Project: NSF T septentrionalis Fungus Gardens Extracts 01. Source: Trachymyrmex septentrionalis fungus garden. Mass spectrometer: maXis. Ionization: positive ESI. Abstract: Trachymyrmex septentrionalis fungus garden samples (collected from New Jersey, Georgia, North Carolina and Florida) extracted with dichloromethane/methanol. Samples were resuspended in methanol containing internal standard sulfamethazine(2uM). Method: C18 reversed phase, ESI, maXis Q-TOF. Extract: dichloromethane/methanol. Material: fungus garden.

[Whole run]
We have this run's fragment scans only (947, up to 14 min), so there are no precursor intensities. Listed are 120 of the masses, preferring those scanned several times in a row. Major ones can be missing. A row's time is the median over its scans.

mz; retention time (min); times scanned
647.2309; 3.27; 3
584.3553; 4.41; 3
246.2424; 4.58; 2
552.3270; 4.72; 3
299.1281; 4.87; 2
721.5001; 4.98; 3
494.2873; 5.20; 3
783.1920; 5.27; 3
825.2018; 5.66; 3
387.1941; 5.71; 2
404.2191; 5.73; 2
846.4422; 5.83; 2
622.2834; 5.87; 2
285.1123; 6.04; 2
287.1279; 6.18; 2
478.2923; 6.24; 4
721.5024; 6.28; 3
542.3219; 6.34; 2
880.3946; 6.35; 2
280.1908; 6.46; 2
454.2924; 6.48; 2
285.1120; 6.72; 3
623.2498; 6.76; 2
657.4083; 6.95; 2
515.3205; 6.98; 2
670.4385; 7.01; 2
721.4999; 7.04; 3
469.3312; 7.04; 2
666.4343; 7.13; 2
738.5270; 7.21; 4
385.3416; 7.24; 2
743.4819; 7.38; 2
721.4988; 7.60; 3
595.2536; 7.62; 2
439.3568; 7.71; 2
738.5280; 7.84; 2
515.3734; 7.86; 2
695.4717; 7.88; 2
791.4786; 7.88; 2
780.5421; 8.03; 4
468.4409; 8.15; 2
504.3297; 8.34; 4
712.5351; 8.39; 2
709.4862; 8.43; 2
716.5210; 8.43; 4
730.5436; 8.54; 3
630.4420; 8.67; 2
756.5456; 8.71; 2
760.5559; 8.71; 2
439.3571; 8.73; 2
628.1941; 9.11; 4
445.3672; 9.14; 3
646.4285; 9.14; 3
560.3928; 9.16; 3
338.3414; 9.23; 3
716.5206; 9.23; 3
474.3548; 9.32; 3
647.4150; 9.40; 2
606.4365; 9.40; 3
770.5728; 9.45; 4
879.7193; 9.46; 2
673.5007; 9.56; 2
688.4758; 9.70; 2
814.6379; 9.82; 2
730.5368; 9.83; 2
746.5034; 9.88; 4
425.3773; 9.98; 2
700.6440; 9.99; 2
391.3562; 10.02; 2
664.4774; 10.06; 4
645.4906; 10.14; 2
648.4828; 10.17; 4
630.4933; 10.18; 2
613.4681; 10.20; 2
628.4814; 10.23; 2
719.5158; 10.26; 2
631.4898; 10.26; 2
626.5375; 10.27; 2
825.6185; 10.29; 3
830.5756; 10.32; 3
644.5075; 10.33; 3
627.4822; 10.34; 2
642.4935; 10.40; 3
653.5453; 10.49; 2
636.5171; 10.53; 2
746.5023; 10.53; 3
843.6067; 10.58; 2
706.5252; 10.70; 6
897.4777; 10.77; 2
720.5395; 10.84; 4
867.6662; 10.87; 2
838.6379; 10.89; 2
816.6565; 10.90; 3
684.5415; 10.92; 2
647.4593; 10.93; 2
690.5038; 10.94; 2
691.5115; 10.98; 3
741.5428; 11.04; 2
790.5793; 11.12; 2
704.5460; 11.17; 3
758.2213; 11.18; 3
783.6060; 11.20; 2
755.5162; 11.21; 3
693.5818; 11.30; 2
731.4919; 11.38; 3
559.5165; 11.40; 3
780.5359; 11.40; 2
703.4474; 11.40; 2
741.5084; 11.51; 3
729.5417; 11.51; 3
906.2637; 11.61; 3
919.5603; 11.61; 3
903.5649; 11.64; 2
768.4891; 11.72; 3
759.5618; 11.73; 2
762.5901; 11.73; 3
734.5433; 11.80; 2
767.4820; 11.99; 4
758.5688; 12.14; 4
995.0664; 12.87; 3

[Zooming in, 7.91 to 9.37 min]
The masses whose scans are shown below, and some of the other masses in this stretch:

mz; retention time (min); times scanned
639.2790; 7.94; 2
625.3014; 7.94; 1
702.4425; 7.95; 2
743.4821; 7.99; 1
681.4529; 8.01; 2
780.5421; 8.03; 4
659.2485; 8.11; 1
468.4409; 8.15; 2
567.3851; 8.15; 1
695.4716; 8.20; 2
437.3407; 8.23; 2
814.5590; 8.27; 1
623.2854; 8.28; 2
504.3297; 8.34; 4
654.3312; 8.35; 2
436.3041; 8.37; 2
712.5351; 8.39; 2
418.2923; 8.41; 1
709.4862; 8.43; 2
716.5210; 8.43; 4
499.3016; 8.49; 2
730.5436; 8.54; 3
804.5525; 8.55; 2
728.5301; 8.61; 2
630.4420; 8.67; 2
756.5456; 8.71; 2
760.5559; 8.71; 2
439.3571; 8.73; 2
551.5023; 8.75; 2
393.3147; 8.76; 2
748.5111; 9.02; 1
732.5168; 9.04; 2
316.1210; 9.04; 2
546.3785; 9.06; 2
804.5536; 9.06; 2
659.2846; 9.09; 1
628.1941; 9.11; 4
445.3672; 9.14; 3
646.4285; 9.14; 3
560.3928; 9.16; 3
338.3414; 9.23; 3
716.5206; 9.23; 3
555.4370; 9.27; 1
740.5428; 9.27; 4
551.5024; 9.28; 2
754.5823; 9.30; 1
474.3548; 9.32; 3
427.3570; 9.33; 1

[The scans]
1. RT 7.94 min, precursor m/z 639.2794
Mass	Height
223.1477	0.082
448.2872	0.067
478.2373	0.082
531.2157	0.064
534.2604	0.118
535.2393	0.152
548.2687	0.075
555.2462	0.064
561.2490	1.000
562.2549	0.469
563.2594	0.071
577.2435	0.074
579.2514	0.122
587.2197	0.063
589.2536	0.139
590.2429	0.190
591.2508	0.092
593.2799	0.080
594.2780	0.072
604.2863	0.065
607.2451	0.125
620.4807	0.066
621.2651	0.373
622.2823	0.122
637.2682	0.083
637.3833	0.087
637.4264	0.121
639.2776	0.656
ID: Tentative composition C36H39N4O7+. This scan alone may not settle the call.
Peak assignments: 639.2776 = C36H39N4O7+ (precursor); 577.2435 = C34H33N4O5+ loss of C2H6O2; 561.2490 = C34H33N4O4+ loss of C2H6O3; 555.2462 = C33H35N2O6+ loss of C3H4N2O; 534.2604 = C30H36N3O6+; 478.2373 = C32H32NO3+; 223.1477 = C17H19+

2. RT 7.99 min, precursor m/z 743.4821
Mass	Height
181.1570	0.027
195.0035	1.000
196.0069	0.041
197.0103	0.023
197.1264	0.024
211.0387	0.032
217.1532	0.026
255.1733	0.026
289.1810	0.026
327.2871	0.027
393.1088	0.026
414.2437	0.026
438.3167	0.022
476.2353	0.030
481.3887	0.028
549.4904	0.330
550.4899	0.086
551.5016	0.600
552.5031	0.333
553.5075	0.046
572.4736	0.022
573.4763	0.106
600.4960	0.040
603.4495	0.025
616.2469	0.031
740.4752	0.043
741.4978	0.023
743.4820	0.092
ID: Likely formula C38H73O10P ([M+Na]+, ion C38H73NaO10P+). Class: Glycerophospholipids.
Peak assignments: 743.4820 = C38H73NaO10P+ (precursor); 195.0035 = C3H9NaO6P+

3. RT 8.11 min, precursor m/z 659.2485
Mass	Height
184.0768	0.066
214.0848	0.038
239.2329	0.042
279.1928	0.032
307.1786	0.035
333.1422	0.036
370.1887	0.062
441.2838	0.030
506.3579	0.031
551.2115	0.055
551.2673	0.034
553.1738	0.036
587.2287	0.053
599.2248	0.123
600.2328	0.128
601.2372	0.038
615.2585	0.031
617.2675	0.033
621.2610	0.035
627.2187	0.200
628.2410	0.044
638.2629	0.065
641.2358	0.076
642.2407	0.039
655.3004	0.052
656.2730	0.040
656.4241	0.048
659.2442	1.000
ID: Ion C30H36FN6O10+; neutral C30H35FN6O10, RDBE 16; structure open.
Peak assignments: 659.2442 = C30H36FN6O10+ (precursor); 642.2407 = C30H35FN6O9+•; 641.2358 = C30H34FN6O9+ loss of H2O; 627.2187 = C29H32FN6O9+ loss of CH4O; 615.2585 = C29H36FN6O8+ loss of CO2; 599.2248 = C28H32FN6O8+ loss of C2H4O2; 587.2287 = C29H34FN3O9+•; 553.1738 = C27H26FN4O8+; 333.1422 = C9H22FN4O8+; 184.0768 = C9H11FNO2+

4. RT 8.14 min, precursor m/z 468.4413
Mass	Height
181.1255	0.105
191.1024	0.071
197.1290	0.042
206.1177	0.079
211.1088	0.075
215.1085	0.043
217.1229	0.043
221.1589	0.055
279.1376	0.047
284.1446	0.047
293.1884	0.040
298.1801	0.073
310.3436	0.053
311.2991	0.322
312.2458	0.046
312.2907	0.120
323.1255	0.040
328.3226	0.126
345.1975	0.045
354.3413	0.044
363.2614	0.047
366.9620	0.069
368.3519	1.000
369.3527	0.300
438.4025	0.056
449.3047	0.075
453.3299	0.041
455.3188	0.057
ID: Ion formula C29H58NO3+; adduct and structure open.
Peak assignments: 368.3519 = C23H46NO2+; 312.2907 = C19H38NO2+

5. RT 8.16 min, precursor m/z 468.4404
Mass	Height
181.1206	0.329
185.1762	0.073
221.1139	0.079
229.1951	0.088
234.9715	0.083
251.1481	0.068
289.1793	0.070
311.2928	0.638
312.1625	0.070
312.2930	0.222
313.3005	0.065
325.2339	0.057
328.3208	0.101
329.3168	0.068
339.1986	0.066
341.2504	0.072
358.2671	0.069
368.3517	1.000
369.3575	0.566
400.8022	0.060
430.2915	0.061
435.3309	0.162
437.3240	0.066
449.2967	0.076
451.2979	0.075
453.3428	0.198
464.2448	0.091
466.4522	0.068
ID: Ion formula C29H58NO3+; adduct and structure open.
Peak assignments: 368.3517 = C23H46NO2+; 328.3208 = C20H42NO2+; 311.2928 = C20H39O2+; 229.1951 = C17H25+

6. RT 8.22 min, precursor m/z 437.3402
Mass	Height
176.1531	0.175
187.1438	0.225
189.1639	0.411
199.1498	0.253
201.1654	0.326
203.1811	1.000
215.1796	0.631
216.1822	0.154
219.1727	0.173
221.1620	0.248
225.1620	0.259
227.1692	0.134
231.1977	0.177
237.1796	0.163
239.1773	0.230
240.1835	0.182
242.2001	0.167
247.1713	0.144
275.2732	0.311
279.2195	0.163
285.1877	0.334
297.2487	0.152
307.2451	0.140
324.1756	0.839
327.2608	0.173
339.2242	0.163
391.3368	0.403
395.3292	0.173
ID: Tentative composition C30H45O2+.

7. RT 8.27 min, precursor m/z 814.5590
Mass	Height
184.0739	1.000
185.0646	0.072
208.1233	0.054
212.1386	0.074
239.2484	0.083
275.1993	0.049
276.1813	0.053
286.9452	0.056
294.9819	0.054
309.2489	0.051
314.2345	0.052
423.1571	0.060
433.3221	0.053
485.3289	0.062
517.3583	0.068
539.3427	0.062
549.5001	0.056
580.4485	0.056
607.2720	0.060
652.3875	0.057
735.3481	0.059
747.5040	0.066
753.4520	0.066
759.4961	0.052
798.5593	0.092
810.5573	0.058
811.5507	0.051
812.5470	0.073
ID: Ion formula C44H81NO10P+; adduct and structure open. Class: Glycerophospholipids.
Peak assignments: 580.4485 = C34H63NO4P+; 276.1813 = C13H26NO5+; 275.1993 = C18H27O2+; 185.0646 = C5H13O7+; 184.0739 = C5H15NO4P+

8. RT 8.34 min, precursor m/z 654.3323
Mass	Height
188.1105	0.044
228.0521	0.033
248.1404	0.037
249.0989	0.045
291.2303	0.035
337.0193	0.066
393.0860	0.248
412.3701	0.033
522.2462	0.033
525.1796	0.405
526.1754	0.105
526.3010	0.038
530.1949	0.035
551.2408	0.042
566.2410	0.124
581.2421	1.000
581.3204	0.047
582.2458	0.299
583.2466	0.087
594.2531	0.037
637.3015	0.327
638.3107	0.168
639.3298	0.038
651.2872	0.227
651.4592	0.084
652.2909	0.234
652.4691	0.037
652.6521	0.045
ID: Tentative composition C33H54NO8P2+. This spectrum alone may not be enough to confirm it.
Peak assignments: 638.3107 = C33H52O8P2+•; 581.2421 = C29H43O8P2+ loss of C4H11N; 566.2410 = C28H42NO7P2+ loss of C5H12O; 526.1754 = C24H34NO8P2+; 525.1796 = C25H35O8P2+; 393.0860 = C15H23O8P2+
Chance of each structure for C33H50O8P2 [M+NH4]+: 0.30 CC(C)(C)c1ccc(OP2(=O)OCC3(CO2)COP(=O)(Oc2ccc(C(C)(C)C)cc2C(C)(C)C)OC3)c(C(C)(C)C)c1; 0.70 something else

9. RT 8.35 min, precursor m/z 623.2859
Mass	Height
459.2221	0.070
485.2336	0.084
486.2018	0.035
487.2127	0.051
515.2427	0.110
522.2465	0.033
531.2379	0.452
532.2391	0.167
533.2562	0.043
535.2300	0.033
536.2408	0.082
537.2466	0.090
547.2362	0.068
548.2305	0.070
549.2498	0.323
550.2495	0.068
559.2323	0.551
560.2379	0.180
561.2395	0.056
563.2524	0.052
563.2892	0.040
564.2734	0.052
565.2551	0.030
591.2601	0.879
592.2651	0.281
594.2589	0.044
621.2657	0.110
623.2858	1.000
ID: Tentative composition C36H39N4O6+. This scan alone may not settle the call.
Peak assignments: 623.2858 = C36H39N4O6+ (precursor); 594.2589 = C35H36N3O6+ loss of CH3N; 591.2601 = C35H35N4O5+ loss of CH4O; 563.2524 = C35H35N2O5+ loss of CH4N2O; 559.2323 = C34H31N4O4+; 549.2498 = C33H33N4O4+ loss of C3H6O2; 537.2466 = C32H33N4O4+ loss of C4H6O2; 531.2379 = C33H31N4O3+ loss of C3H8O3; 486.2018 = C28H28N3O5+; 459.2221 = C23H31N4O6+
Chance of each structure for C36H38N4O6 [M+H]+: 0.13 C=Cc1c2[nH]c(c1C)C=C1NC(=C3c4[nH]c(c(C)c4C(=O)C3C(=O)OC)C=c3[nH]c(c(C=O)c3CC)=C2)C(CCC(=O)OC)C1C; 0.10 COC(=O)CCC1=C(C)C2=NC1=CC1=NC(=CC3=NC(=Cc4[nH]c(c(=C(C)O)c4C)=C2)C(C(C)=O)=C3C)C(C)=C1CCC(=O)OC; 0.04 COC(=O)CCC1=C(C)c2cc3[nH]c(cc4nc(cc5[nH]c(cc1n2)c(CCC(=O)OC)c5C)C(C1CO1)=C4C)c(C1CO1)c3C; 0.73 something else

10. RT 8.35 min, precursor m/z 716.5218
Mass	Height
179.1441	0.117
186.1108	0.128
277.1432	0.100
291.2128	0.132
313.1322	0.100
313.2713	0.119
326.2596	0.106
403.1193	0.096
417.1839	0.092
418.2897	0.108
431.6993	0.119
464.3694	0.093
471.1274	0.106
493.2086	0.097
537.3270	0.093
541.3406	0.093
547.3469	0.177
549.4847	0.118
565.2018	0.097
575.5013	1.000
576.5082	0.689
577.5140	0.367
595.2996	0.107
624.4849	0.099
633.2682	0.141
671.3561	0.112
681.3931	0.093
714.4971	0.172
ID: PE 34:2, C39H74NO8P, [M+H]+; phosphatidylethanolamine by its class-specific fragments. Only the total of carbons and double bonds is known.
Peak assignments: 576.5082 = C33H71NO4P+; 575.5013 = C37H67O4+; 549.4847 = C35H65O4+; 277.1432 = C16H21O4+

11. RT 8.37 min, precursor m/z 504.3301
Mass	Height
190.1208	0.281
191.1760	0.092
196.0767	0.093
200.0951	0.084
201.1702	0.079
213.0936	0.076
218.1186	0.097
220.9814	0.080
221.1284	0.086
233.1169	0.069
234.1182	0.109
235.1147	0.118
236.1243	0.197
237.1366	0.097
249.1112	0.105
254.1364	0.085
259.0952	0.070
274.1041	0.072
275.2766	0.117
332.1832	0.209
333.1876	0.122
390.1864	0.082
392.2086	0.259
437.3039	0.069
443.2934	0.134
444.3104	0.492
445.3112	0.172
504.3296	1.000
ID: Tentative composition C27H47NNaO6+. This scan alone may not settle the call.

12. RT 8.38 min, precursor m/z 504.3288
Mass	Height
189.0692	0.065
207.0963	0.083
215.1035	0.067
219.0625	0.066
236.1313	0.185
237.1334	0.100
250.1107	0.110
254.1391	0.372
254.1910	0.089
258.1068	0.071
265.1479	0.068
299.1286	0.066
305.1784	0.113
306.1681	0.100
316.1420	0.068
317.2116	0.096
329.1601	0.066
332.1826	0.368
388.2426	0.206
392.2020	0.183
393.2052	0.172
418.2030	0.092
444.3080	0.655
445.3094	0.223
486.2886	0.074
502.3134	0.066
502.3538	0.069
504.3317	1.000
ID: Likely formula C27H47NO6 ([M+Na]+, ion C27H47NNaO6+). This scan alone may not settle the call.
Peak assignments: 504.3317 = C27H47NNaO6+ (precursor); 444.3080 = C25H43NNaO4+ loss of C2H4O2; 332.1826 = C17H27NNaO4+; 317.2116 = C20H29O3+; 306.1681 = C15H25NNaO4+; 254.1910 = C18H24N+; 254.1391 = C13H20NO4+; 237.1334 = C10H21O6+; 219.0625 = C10H12NaO4+; 215.1035 = C12H16NaO2+; 189.0692 = C15H9+

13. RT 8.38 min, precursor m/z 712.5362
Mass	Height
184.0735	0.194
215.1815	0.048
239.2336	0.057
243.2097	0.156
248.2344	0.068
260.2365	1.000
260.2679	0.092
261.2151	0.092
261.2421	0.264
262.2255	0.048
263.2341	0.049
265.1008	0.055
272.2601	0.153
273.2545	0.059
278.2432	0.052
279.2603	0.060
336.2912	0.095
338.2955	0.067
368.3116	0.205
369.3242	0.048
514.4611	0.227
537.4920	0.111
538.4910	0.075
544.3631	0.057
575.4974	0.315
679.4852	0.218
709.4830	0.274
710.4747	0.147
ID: Tentative composition C40H74NO9+. Class: Sphingolipids.
Peak assignments: 537.4920 = C37H63NO+•; 514.4611 = C34H60NO2+; 265.1008 = C21H13+; 260.2365 = C18H30N+; 243.2097 = C18H27+

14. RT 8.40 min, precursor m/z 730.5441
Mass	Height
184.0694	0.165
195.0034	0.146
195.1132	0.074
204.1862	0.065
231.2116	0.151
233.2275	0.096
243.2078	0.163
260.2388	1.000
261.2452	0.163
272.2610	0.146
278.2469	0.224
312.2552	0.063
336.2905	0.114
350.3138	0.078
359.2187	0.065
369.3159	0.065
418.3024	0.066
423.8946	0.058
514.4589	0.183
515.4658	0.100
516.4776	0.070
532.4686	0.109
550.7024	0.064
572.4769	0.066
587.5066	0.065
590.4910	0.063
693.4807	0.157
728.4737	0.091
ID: Tentative composition C40H76NO10+. This scan alone may not settle the call.

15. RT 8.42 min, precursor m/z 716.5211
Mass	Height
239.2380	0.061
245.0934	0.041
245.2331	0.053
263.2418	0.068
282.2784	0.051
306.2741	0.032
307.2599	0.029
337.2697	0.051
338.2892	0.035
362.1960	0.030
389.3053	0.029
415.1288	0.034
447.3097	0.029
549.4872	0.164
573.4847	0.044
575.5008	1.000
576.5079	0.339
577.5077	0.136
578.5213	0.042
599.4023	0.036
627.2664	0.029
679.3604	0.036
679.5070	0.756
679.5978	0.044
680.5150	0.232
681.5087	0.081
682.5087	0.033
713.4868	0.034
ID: Fragments are those of a phosphatidylethanolamine. Mass fits PE 34:2, C39H74NO8P, as [M+H]+. Only the total of carbons and double bonds is known.
Peak assignments: 576.5079 = C37H68O4+•; 575.5008 = C37H67O4+; 573.4847 = C37H65O4+; 549.4872 = C35H65O4+; 282.2784 = C18H36NO+; 245.0934 = C11H18O4P+

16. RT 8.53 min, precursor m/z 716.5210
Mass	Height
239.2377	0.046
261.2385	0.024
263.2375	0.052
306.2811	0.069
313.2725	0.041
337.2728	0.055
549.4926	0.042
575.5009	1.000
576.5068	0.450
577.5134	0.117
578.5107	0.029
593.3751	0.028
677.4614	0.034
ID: Lipid: PE 34:2 (C39H74NO8P, [M+H]+).
Peak assignments: 575.5009 = C37H67O4+; 337.2728 = C21H37O3+; 313.2725 = C19H37O3+; 263.2375 = C18H31O+; 239.2377 = C16H31O+

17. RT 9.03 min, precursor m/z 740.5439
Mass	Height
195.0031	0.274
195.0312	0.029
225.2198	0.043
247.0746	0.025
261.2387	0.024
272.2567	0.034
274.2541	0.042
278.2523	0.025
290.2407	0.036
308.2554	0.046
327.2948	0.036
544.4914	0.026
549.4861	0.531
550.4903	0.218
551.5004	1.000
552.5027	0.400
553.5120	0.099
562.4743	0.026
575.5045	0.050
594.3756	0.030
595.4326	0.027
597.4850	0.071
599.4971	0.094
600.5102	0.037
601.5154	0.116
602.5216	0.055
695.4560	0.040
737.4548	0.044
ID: Level 3: PG 32:0 | C38H75O10P | [M+NH4]+. Sum composition; the individual chains are not resolved.
Peak assignments: 597.4850 = C32H70O7P+; 575.5045 = C37H67O4+; 551.5004 = C35H67O4+; 549.4861 = C35H65O4+

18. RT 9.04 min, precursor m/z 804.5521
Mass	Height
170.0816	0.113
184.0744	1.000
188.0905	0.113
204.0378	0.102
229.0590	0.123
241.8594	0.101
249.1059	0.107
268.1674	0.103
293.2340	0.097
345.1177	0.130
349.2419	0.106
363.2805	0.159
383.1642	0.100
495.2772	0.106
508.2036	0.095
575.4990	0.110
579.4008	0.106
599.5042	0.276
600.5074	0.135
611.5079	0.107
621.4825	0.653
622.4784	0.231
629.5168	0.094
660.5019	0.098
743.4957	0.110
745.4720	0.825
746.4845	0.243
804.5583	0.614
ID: Fragments are those of a phosphatidylcholine. Mass fits PC 38:7, C46H78NO8P, as [M+H]+. Only the total of carbons and double bonds is known.
Peak assignments: 804.5583 = C46H79NO8P+ (precursor); 746.4845 = C43H71O8P+•; 622.4784 = C33H69NO7P+; 621.4825 = C34H70O7P+; 611.5079 = C43H65NO+•; 599.5042 = C39H67O4+; 579.4008 = C30H60O8P+; 383.1642 = C26H23O3+; 268.1674 = C11H27NO4P+; 170.0816 = C8H12NO3+

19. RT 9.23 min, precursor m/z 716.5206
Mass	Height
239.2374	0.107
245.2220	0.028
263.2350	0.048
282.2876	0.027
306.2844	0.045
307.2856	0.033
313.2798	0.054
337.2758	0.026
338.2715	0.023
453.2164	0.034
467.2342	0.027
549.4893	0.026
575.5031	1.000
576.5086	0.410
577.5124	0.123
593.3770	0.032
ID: PE 34:2, C39H74NO8P, [M+H]+; phosphatidylethanolamine by its class-specific fragments.
Peak assignments: 575.5031 = C37H67O4+; 239.2374 = C16H31O+

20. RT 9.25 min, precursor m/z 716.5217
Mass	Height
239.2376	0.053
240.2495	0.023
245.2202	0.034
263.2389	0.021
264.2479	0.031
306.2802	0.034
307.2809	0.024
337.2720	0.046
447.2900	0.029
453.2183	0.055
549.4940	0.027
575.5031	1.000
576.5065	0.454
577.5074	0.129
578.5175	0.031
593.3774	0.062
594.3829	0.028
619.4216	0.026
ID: [M+H]+ of PE 34:2, C39H74NO8P (rule-based lipid annotation). Sum composition; the individual chains are not resolved.
Peak assignments: 575.5031 = C37H67O4+; 337.2720 = C21H37O3+; 239.2376 = C16H31O+

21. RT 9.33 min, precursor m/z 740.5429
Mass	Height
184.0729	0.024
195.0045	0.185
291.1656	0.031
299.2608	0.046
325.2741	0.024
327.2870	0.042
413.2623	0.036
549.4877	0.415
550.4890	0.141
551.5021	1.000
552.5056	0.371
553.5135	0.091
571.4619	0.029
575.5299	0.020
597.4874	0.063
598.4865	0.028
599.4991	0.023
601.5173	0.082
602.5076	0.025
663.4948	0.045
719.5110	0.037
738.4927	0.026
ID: PG 32:0, C38H75O10P, [M+NH4]+; phosphatidylglycerol (or its isomer BMP) by its class-specific fragments. Only the total of carbons and double bonds is known.
Peak assignments: 663.4948 = C36H72O8P+ loss of C2H7NO2; 551.5021 = C35H67O4+; 549.4877 = C35H65O4+; 195.0045 = C5H8O6P+

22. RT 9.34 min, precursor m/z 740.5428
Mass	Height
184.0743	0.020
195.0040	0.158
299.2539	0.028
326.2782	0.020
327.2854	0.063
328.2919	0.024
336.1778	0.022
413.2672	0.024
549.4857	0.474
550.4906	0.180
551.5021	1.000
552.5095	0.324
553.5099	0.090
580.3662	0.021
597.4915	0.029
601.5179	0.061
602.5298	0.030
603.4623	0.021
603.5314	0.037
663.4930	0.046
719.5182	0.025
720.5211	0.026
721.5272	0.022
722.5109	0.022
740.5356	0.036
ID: Level 3: PG 32:0 | C38H75O10P | [M+NH4]+. Only the total of carbons and double bonds is known.
Peak assignments: 740.5356 = C38H79NO10P+ (precursor); 663.4930 = C36H72O8P+ loss of C2H7NO2; 551.5021 = C35H67O4+; 549.4857 = C35H65O4+

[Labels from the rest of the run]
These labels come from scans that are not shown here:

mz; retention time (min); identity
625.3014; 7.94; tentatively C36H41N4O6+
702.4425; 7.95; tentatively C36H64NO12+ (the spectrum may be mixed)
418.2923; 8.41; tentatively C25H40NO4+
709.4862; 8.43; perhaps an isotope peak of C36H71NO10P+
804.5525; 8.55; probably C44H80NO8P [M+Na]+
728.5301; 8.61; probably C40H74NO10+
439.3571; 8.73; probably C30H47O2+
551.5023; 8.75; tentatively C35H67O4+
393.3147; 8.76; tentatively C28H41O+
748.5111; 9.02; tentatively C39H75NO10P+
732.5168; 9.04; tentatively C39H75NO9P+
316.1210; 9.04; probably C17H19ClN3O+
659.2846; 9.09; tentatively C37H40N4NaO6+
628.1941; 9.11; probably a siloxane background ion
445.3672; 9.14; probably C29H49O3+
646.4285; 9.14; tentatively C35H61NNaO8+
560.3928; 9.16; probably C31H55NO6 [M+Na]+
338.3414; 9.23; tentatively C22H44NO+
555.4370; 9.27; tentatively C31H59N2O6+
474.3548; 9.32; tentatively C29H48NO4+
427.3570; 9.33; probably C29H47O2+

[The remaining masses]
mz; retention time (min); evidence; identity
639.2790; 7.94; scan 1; tentatively C36H39N4O7+
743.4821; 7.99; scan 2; probably C38H73O10P [M+Na]+
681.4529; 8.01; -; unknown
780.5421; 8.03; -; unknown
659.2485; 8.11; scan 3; C30H36FN6O10+
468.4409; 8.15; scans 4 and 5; C29H58NO3+
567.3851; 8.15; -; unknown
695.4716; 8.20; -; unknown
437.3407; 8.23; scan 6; tentatively C30H45O2+
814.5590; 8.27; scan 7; C44H81NO10P+
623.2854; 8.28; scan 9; tentatively C36H39N4O6+
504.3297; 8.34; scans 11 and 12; probably C27H47NO6 [M+Na]+
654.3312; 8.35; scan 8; tentatively C33H54NO8P2+
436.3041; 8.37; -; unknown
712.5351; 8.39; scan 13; tentatively C40H74NO9+
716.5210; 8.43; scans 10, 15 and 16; PE 34:2, C39H74NO8P [M+H]+
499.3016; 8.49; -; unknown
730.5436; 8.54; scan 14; tentatively C40H76NO10+
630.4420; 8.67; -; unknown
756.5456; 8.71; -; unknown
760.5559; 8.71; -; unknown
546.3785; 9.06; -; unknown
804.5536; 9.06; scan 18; PC 38:7, C46H78NO8P [M+H]+
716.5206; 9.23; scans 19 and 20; PE 34:2, C39H74NO8P [M+H]+
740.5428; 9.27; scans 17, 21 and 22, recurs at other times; PG 32:0 or its isomer BMP, C38H75O10P [M+NH4]+ (perhaps background, or a peak's tail)
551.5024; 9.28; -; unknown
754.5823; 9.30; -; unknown